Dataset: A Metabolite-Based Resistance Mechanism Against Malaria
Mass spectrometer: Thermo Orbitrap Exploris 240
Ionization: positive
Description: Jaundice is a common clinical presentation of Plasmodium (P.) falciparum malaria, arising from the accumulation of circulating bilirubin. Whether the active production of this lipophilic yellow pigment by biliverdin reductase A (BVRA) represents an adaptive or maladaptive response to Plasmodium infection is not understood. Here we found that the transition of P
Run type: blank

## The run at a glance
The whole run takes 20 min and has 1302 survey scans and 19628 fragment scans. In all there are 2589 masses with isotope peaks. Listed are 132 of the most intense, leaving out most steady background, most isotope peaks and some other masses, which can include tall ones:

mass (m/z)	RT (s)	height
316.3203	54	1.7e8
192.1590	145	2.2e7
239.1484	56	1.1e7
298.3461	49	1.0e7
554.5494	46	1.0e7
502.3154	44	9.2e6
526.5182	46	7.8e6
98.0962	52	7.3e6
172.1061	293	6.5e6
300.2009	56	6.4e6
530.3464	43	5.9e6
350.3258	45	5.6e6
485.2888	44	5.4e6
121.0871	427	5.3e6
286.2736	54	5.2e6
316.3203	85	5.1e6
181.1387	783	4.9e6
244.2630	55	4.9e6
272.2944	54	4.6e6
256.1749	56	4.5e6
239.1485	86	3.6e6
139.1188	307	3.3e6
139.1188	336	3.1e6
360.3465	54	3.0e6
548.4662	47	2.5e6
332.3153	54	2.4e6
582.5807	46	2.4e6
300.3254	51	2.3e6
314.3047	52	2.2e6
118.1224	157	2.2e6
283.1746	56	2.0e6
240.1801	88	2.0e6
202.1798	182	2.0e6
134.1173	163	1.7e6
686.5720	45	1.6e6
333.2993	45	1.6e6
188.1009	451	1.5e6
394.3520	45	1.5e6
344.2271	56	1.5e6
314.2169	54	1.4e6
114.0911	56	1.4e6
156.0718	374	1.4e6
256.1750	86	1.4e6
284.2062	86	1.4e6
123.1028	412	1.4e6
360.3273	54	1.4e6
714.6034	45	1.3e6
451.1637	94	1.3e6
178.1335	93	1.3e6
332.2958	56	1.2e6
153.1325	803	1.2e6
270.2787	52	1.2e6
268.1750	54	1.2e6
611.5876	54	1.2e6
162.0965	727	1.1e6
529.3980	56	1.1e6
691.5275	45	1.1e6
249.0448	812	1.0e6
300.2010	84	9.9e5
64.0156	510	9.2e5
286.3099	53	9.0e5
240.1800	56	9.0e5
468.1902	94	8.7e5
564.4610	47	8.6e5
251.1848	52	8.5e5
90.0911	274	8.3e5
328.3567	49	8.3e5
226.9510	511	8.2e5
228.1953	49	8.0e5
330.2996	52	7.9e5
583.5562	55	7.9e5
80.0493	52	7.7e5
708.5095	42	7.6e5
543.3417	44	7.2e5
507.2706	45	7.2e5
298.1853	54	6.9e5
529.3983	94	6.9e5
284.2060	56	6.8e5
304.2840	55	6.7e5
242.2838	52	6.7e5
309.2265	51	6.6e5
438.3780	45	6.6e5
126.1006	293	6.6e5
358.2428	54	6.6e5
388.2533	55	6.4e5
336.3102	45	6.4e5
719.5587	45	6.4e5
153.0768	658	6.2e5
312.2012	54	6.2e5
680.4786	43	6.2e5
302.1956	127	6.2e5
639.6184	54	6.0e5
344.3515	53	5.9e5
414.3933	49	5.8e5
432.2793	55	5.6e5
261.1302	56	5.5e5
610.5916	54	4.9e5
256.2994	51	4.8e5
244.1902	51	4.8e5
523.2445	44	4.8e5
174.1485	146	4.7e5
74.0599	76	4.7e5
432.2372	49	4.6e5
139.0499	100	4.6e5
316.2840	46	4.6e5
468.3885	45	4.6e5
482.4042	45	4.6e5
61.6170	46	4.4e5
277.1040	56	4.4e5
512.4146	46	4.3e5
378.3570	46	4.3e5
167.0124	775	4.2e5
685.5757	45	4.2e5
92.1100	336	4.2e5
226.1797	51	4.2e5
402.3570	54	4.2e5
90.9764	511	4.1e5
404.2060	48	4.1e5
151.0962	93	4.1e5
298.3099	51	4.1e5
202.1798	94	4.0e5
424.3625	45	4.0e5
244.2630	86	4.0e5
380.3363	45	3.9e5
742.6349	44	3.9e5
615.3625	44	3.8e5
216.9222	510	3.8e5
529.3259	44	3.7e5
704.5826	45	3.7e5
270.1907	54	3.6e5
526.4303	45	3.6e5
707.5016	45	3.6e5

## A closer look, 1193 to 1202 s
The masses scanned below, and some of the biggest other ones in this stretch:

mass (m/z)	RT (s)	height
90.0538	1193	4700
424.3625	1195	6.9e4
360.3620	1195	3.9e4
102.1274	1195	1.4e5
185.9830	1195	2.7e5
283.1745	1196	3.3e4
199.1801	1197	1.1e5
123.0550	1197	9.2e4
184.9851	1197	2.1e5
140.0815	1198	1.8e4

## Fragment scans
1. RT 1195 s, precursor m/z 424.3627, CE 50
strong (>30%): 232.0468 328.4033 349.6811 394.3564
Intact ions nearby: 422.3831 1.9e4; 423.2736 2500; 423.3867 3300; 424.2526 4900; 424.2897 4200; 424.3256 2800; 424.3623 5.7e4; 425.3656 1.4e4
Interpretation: Ion formula probably C22H50NO6+. A better scan would help confirm this. Some main peaks are unassigned, so the spectrum may be mixed.

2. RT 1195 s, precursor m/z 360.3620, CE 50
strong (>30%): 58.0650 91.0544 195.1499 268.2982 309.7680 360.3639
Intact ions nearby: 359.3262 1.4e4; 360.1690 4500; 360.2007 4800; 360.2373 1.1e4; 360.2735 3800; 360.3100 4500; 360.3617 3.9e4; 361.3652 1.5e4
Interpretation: The ion is C25H46N+. Confidence 1.00. Likely class: Benzene and substituted derivatives.
Assigned peaks:
58.0650 = C3H8N+
91.0544 = C7H7+
360.3639 = precursor

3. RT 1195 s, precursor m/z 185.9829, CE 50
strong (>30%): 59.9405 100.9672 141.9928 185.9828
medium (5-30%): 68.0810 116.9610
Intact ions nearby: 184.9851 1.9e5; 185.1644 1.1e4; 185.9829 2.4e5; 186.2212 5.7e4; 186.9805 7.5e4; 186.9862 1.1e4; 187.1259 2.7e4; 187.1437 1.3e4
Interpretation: Likely inorganic or metal-containing ion. Confidence 0.80.

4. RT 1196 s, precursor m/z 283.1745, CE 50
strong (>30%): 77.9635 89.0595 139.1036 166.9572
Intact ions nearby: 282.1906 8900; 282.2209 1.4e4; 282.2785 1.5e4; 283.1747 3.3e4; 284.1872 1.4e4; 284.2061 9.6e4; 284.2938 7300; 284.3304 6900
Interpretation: The ion is C12H27O7+. A better scan would help confirm this. Some main peaks are unassigned, so the spectrum may be mixed.

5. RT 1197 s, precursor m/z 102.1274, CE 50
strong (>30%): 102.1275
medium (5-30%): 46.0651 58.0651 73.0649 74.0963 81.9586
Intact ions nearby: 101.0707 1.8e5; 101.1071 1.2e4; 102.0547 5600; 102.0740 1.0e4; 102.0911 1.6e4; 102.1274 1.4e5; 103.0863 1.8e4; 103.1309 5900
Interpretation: Likely formula C6H15N ([M+H]+, ion C6H16N+). Confidence 0.73. Likely class: Organonitrogen compounds.
Ranked candidates for C6H15N [M+H]+:
Triethylamine, CCN(CC)CC (30%)
hexylamine, CCCCCCN (15%)
methanidyl(pentan-2-yl)azanium, [CH2-][NH2+]C(C)CCC (3%)
none of these (52%)
Assigned peaks:
46.0651 = C2H8N+ (loss of C4H8)
58.0651 = C3H8N+ (loss of C3H8)
74.0963 = C4H12N+ (loss of C2H4)
102.1275 = precursor

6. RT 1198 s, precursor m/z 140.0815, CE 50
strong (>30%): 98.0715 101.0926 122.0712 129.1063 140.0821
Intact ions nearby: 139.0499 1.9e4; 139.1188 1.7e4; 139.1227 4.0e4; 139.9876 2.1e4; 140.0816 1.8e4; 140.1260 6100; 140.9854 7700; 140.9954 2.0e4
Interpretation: Likely formula C6H9N3O ([M+H]+, ion C6H10N3O+). Confidence 0.81. The spectrum may be mixed.
Ranked candidates for C6H9N3O [M+H]+:
4-Amino-5-hydroxymethyl-2-methylpyrimidine, Cc1ncc(CO)c(=N)[nH]1 (25%)
none of these (75%)
Assigned peaks:
98.0715 = C4H8N3+ (loss of C2H2O)
122.0712 = C6H8N3+ (loss of H2O)
140.0821 = precursor

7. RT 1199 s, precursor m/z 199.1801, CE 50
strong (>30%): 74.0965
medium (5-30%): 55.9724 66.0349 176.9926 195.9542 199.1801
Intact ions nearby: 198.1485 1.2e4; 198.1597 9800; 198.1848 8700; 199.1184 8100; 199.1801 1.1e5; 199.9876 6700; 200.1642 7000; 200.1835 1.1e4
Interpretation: Likely formula C11H22N2O ([M+H]+, ion C11H23N2O+). A better scan would help confirm this. Confidence 0.75.
Ranked candidates for C11H22N2O [M+H]+:
3-cyclohexyl-1,1-diethylurea, CCN(CC)C(=O)NC1CCCCC1 (34%)
none of these (66%)
Assigned peaks:
74.0965 = C4H12N+ (loss of C7H11NO)
199.1801 = precursor

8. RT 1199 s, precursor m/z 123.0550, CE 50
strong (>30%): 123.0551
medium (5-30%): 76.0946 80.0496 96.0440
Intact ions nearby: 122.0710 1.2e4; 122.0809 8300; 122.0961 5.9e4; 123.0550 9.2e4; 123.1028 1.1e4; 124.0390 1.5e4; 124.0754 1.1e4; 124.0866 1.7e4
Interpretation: Likely formula C6H6N2O ([M+H]+, ion C6H7N2O+). Confidence 0.73.
Ranked candidates for C6H6N2O [M+H]+:
Nicotinamide, NC(=O)c1cccnc1 (32%)
Isonicotinamide, NC(=O)c1ccncc1 (13%)
none of these (55%)
Assigned peaks:
80.0496 = C5H6N+ (loss of HNCO)
96.0440 = C5H6NO+ (loss of HCN)
123.0551 = precursor

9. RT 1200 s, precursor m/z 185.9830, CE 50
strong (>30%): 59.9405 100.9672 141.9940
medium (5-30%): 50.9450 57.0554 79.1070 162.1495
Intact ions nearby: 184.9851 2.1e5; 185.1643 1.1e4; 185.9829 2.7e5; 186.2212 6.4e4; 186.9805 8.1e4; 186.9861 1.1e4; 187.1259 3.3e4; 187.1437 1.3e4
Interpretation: Likely inorganic or metal-containing ion. A better scan would help confirm this. Confidence 0.78.

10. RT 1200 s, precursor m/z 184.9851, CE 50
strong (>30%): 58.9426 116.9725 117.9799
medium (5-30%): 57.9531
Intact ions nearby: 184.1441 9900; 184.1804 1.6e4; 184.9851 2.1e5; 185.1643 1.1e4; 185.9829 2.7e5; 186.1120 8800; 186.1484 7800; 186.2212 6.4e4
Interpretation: Likely inorganic or metal-containing ion. Confidence 0.65.

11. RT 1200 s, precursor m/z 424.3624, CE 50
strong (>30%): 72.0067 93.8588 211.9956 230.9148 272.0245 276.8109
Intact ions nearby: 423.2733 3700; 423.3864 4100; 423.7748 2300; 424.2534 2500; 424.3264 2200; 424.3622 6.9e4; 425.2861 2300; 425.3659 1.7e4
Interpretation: Ion formula probably C22H50NO6+. A better scan would help confirm this. Some main peaks are unassigned, so the spectrum may be mixed.

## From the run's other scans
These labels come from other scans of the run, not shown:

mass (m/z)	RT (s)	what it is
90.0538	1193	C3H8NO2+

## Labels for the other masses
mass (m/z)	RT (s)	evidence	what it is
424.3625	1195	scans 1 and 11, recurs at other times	tentatively C22H50NO6+ (the spectrum may be mixed) (perhaps background, or a peak's tail)
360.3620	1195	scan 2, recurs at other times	C25H46N+ (perhaps background, or a peak's tail)
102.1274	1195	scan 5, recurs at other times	probably C6H15N [M+H]+ (perhaps background, or a peak's tail)
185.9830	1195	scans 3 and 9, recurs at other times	probably an inorganic or metal-containing ion (perhaps background, or a peak's tail)
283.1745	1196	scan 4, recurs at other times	probably C12H27O7+ (the spectrum may be mixed) (perhaps background, or a peak's tail)
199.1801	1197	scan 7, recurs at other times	probably C11H22N2O [M+H]+ (perhaps background, or a peak's tail)
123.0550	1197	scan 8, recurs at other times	probably C6H6N2O [M+H]+ (perhaps background, or a peak's tail)
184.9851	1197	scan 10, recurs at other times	probably an inorganic or metal-containing ion (perhaps background, or a peak's tail)
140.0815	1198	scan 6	probably C6H9N3O [M+H]+ (the spectrum may be mixed)